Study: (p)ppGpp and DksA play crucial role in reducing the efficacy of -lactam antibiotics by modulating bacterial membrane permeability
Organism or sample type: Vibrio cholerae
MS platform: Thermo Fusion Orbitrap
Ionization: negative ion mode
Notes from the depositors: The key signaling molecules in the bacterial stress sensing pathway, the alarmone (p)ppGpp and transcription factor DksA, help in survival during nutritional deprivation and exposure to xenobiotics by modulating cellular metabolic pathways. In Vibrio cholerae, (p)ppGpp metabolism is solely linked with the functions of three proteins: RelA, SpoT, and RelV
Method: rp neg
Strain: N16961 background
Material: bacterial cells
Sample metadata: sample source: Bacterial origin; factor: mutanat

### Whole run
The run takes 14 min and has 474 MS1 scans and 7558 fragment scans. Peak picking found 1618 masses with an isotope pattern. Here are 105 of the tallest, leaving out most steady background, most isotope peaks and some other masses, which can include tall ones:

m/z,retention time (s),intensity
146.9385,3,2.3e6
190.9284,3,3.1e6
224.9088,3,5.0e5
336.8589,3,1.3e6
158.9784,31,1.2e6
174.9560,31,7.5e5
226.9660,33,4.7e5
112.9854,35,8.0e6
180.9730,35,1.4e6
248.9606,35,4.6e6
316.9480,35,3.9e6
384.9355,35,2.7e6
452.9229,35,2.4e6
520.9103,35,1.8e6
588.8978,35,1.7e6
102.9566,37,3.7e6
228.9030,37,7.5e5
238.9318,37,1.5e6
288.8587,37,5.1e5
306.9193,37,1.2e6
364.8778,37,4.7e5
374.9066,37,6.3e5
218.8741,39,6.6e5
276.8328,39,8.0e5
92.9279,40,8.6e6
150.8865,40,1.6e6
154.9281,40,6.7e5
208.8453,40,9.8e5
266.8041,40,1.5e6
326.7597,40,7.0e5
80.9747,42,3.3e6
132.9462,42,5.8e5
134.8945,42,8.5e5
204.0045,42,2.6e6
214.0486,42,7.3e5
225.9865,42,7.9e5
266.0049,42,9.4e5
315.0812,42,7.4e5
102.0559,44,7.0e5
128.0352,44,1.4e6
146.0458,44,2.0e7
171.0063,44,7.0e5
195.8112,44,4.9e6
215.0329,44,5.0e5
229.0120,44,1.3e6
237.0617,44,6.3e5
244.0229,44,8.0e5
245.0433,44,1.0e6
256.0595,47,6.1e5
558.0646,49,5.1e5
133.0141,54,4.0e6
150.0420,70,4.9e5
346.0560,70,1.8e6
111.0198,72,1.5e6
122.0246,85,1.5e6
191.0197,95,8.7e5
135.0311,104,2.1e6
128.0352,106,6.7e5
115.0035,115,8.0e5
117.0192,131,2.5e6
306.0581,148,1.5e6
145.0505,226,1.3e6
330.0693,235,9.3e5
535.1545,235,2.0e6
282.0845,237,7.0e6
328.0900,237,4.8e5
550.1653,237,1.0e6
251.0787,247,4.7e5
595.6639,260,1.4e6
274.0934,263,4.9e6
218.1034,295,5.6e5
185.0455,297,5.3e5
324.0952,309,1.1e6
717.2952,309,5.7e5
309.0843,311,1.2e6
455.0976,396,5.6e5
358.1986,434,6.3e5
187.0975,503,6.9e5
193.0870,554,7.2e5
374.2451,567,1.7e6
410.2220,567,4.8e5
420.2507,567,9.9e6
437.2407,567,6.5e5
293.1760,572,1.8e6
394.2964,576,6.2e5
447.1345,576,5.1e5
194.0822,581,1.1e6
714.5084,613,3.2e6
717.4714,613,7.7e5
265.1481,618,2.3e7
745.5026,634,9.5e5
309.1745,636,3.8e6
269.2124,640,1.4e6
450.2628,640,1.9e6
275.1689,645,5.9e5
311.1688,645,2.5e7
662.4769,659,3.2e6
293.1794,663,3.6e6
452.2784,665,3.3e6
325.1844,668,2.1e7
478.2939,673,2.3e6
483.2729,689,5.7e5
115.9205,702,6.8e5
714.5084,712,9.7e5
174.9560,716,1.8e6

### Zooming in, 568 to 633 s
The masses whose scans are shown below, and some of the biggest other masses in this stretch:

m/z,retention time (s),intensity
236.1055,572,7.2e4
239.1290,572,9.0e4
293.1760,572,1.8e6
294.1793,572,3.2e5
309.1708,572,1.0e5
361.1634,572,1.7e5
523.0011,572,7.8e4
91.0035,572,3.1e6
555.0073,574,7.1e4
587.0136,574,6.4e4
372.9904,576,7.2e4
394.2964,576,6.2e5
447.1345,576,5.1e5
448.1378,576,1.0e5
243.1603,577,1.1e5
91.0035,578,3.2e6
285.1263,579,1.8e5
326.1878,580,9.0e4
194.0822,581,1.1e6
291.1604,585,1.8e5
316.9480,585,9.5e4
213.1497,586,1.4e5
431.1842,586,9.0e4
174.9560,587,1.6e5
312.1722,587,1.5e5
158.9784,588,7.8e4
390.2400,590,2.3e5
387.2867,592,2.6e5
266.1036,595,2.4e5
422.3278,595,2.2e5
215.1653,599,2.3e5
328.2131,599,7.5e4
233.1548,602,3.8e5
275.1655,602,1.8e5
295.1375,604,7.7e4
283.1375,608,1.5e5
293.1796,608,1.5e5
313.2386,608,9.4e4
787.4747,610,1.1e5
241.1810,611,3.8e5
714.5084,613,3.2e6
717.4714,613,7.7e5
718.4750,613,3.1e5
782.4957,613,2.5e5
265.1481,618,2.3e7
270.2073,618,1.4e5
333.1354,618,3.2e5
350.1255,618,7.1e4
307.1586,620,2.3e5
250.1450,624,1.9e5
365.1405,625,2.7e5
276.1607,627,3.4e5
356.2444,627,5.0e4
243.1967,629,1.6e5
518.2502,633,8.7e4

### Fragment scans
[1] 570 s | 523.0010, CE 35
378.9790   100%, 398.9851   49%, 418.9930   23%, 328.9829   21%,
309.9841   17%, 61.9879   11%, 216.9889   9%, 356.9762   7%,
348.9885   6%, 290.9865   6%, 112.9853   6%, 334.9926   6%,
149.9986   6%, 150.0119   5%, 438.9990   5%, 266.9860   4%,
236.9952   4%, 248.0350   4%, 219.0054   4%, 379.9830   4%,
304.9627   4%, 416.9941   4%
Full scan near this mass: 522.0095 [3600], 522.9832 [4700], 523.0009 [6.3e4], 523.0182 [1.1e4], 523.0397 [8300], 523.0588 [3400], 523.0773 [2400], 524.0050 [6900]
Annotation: Likely inorganic or metal-containing ion.

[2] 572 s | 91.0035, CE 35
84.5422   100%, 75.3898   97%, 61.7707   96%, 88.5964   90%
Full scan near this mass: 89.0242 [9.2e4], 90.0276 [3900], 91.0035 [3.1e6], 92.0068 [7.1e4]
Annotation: Likely inorganic or metal-containing ion. This scan alone may not settle the call.

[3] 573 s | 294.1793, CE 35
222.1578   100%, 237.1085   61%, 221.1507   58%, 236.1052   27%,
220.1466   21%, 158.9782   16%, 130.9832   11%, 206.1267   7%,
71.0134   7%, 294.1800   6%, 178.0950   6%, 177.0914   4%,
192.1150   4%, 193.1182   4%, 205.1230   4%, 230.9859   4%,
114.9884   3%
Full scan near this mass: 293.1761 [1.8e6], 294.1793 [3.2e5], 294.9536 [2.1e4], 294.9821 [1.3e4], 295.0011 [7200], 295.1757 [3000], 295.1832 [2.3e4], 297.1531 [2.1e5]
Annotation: The ion is C17H25O4-. The selected precursor is its M+1 isotope peak.

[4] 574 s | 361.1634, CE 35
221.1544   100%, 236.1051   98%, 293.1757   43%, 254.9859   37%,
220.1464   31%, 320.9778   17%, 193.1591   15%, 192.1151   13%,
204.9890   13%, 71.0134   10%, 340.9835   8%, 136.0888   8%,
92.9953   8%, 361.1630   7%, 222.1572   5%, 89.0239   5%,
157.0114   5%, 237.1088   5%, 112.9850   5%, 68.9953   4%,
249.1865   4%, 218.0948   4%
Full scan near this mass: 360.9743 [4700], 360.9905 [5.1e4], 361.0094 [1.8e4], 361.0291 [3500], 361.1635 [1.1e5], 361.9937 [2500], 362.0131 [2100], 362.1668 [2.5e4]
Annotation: [M-H+HCOONa]- of C17H26O4; best candidate, uncertain: CC(C)(C)C1=CC(O)(CCC(=O)O)C=C(C(C)(C)C)C1=O. Another ion of the same compound would help confirm this.
Peak formulas, by exact mass:
  71.0134: C3H3O2-
  89.0239: C3H5O3-
  92.9953: C3H2NaO2-
  112.9850: C2H2NaO4-
  157.0114: C4H6NaO5-
  192.1151: C12H16O2-•
  193.1591: C13H21O-
  220.1464: C14H20O2-•
  221.1544: C14H21O2-
  236.1051: C13H16O4-•
  293.1757: C17H25O4- loss of CHNaO2
  361.1630: precursor

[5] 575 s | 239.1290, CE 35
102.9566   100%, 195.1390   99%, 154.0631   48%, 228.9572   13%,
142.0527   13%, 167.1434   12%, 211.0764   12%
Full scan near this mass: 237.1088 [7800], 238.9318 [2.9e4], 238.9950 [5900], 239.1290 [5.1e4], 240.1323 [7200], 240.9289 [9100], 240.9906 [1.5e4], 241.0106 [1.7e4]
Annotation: The ion is C13H19O4-.
Ranked candidates for C13H20O4 [M-H]-:
  CC(C)CC(=O)C1=C(O)C(CC(C)C)OC1=O: 0.10
  not listed: 0.90
Peak formulas, by exact mass:
  154.0631: C8H10O3-•
  167.1434: C11H19O- loss of C2O3
  195.1390: C12H19O2- loss of CO2

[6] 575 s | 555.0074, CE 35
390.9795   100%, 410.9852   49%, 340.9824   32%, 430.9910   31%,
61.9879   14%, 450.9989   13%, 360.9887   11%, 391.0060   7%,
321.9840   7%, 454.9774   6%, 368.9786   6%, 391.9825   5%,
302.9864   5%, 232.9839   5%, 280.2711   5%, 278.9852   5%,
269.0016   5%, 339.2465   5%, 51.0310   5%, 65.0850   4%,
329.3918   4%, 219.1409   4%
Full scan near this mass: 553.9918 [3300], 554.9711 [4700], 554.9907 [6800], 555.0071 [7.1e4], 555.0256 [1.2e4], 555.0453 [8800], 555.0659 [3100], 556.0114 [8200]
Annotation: Likely inorganic or metal-containing ion.

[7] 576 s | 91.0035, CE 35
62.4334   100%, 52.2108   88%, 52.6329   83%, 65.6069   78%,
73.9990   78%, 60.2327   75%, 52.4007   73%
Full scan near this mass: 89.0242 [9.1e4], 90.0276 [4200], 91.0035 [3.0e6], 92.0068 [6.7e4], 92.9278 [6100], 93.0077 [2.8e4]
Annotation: Likely inorganic or metal-containing ion. This scan alone may not settle the call.

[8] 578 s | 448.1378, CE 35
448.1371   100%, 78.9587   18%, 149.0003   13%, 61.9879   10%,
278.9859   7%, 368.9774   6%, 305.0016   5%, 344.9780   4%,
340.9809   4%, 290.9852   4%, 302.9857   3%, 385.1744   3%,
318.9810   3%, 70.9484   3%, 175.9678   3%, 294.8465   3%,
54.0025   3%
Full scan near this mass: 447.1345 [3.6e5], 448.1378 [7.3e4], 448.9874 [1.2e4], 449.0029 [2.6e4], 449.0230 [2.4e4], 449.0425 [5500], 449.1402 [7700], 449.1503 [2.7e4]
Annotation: Ranked ion formulas (unconfirmed): C18H27NO10P-, score 0.34. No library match.

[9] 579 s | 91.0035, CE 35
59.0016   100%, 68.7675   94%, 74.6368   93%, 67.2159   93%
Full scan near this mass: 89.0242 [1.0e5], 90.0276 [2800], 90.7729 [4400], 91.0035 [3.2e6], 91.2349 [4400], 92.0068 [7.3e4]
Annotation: Likely inorganic or metal-containing ion. This scan alone may not settle the call.

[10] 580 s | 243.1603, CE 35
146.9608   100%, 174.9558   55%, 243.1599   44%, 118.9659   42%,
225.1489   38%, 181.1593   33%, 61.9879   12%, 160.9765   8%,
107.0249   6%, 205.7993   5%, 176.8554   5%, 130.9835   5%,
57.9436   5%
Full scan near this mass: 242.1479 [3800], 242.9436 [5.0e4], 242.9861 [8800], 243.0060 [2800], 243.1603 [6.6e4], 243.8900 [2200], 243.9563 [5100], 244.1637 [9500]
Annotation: The ion is C13H23O4-. Some main peaks are unassigned, so the spectrum may be mixed. The spectrum may be mixed.

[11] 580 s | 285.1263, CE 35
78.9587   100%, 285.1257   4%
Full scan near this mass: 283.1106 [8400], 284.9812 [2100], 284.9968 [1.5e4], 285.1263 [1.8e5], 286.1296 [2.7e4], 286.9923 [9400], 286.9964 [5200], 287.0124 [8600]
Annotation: C14H22O4P-; most likely C14H23O4P as [M-H]-. No structure assigned.
Ranked candidates for C14H23O4P [M-H]-:
  (4-octylphenyl) dihydrogen phosphate, CCCCCCCCc1ccc(OP(=O)(O)O)cc1: 0.17
  not listed: 0.83
Peak formulas, by exact mass:
  78.9587: O3P-
  285.1257: precursor

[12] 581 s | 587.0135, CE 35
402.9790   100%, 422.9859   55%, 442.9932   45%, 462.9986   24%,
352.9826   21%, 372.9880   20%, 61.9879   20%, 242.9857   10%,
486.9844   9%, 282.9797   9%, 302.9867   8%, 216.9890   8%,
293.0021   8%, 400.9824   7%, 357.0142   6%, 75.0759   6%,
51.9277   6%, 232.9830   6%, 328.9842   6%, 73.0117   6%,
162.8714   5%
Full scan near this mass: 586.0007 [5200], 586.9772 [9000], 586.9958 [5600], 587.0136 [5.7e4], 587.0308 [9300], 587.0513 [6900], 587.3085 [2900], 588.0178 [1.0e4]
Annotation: Likely inorganic or metal-containing ion.

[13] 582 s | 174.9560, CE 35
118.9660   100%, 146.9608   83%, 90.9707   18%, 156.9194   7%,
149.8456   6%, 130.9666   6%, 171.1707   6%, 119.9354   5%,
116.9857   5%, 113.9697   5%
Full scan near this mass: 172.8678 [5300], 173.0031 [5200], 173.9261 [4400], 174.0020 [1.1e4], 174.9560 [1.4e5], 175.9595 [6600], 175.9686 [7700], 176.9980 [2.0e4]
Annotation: Reads as calcium adduct ion (CaC3H3O6-).

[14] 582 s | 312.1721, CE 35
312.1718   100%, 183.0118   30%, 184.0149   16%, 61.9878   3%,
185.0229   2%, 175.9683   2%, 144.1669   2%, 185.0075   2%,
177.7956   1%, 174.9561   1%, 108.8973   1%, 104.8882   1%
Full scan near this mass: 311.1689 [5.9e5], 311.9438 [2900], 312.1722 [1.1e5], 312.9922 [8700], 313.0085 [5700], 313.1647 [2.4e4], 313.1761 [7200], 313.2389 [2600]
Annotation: C17H27O3S-; most likely C17H28O3S as [M-H]-. No structure assigned. Likely class: Benzene and substituted derivatives. The selected precursor is its M+1 isotope peak.

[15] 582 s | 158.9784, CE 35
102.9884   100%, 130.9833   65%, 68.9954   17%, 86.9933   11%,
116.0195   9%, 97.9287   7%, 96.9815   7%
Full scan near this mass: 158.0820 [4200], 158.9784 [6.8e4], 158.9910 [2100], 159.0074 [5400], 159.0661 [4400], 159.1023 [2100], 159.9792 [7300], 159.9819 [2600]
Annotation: Reads as magnesium adduct ion (MgC3H3O6-).

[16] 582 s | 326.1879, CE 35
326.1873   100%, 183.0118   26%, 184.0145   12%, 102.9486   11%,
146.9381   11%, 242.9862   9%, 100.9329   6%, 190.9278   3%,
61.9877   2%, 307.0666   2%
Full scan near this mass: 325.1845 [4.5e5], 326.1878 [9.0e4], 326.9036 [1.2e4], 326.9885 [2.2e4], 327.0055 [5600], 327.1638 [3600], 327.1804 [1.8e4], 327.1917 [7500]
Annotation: The ion is C18H29O3S-. The selected precursor is its M+1 isotope peak.

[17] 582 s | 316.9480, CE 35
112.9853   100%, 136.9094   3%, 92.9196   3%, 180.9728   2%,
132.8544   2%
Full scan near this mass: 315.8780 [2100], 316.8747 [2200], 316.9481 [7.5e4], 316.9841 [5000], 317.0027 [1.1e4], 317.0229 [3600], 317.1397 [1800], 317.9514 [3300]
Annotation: Likely inorganic or metal-containing ion.

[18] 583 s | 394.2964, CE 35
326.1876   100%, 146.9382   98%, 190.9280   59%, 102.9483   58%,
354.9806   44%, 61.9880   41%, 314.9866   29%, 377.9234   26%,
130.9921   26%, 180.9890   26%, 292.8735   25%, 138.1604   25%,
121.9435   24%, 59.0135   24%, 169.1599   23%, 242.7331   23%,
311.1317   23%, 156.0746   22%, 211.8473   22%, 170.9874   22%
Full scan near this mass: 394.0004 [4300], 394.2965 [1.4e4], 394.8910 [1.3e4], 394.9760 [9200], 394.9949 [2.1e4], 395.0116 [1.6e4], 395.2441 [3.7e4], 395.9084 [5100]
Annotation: No confident formula. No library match. The spectrum may be mixed.

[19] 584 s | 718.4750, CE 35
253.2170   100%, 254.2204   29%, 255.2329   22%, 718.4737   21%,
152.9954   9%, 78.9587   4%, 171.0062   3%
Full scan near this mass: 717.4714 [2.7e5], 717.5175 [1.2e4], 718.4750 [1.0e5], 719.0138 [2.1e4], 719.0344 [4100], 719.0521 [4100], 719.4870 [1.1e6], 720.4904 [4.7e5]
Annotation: Ion formula probably C38H70O10P-.

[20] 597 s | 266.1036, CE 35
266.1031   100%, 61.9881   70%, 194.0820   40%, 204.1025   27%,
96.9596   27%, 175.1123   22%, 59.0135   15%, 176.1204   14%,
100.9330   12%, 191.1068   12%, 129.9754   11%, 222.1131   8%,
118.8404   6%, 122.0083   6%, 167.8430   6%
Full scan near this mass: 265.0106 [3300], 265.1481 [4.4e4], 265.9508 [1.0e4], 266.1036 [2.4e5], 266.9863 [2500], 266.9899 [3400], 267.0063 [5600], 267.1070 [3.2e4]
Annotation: Ion formula probably C13H16NO5-.
Peak formulas, by exact mass:
  59.0135: C2H3O2-
  175.1123: C12H15O- loss of CHNO4
  176.1204: C12H16O-•
  191.1068: C12H15O2- loss of CHNO3
  194.0820: C10H12NO3- loss of C3H4O2
  204.1025: C12H14NO2- loss of CH2O3
  222.1131: C12H16NO3- loss of CO2
  266.1031: precursor

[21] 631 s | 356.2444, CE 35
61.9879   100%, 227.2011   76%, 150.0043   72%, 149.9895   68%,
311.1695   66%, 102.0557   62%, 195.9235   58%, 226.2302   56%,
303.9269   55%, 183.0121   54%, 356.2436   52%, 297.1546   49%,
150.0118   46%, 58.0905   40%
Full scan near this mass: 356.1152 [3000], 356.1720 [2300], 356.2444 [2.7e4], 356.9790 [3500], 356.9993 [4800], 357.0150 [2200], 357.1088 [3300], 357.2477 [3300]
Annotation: The ion is C19H34NO5-. This scan alone may not settle the call. Some main peaks are unassigned, so the spectrum may be mixed.

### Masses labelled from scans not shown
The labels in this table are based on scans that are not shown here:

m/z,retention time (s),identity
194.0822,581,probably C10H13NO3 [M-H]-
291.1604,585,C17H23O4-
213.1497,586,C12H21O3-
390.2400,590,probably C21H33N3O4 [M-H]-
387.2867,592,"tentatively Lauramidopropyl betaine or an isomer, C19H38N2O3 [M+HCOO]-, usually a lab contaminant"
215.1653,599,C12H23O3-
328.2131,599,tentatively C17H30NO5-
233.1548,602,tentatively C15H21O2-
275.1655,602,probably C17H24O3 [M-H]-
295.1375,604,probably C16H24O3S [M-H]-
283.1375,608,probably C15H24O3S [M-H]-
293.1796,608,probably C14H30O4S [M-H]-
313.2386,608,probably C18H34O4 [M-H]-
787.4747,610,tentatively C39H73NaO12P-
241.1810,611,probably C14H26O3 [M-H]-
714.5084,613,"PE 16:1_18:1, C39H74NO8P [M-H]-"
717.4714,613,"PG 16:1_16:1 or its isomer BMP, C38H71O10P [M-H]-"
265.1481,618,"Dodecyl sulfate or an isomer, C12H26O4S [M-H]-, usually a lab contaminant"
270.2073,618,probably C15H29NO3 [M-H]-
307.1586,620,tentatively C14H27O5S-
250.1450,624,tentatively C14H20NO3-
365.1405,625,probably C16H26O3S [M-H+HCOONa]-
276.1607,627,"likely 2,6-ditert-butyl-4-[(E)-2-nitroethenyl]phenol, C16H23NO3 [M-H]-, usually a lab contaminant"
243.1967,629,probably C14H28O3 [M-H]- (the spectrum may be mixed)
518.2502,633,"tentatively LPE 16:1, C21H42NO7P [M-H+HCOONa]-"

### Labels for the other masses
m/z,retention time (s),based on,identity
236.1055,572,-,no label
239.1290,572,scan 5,C13H19O4-
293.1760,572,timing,"probably [M-H]- of the molecule that gives 361.1634 (tentatively CC(C)(C)C1=CC(O)(CCC(=O)O)C=C(C(C)(C)C)C1=O), usually a lab contaminant"
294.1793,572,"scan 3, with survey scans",probably an isotope peak of 293.1760
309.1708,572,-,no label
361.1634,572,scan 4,"tentatively CC(C)(C)C1=CC(O)(CCC(=O)O)C=C(C(C)(C)C)C1=O, C17H26O4 [M-H+HCOONa]-, usually a lab contaminant"
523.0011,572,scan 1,probably an inorganic or metal-containing ion
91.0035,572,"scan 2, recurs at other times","probably an inorganic or metal-containing ion (perhaps background, or a peak's tail)"
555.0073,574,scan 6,probably an inorganic or metal-containing ion
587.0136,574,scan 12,probably an inorganic or metal-containing ion
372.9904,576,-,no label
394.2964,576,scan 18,no label
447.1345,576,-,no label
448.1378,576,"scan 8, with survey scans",probably an isotope peak of 447.1345
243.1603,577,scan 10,probably C13H23O4- (the spectrum may be mixed)
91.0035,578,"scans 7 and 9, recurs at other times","probably an inorganic or metal-containing ion (perhaps background, or a peak's tail)"
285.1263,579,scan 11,probably C14H23O4P [M-H]-
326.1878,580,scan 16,perhaps an isotope peak of C18H29O3S-
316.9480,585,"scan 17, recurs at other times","probably an inorganic or metal-containing ion (perhaps background, or a peak's tail)"
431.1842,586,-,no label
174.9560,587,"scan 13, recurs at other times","probably a calcium adduct ion (perhaps background, or a peak's tail)"
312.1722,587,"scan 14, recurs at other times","perhaps an isotope peak of C17H27O3S- (perhaps background, or a peak's tail)"
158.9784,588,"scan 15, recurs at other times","probably a magnesium adduct ion (perhaps background, or a peak's tail)"
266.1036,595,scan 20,tentatively C13H16NO5-
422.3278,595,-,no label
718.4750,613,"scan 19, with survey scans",probably an isotope peak of 717.4714
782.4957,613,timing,probably [M-H+HCOONa]- of the molecule that gives 714.5084 (PE 16:1_18:1)
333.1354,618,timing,"probably [M-H+HCOONa]- of the molecule that gives 265.1481 (Dodecyl sulfate or an isomer), usually a lab contaminant"
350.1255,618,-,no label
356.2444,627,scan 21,probably C19H34NO5- (the spectrum may be mixed)

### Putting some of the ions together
- At 572 s, 2 masses probably come from one molecule, tentatively CC(C)(C)C1=CC(O)(CCC(=O)O)C=C(C(C)(C)C)C1=O (C17H26O4), usually a lab contaminant: 361.1634 [M-H+HCOONa]- and 293.1760 [M-H]-.
- At 613 s, 2 masses probably come from one molecule, PE 16:1_18:1 (C39H74NO8P): 714.5084 [M-H]- and 782.4957 [M-H+HCOONa]-.
- At 618 s, 2 masses probably come from one molecule, Dodecyl sulfate or an isomer (C12H26O4S), usually a lab contaminant: 265.1481 [M-H]- and 333.1354 [M-H+HCOONa]-.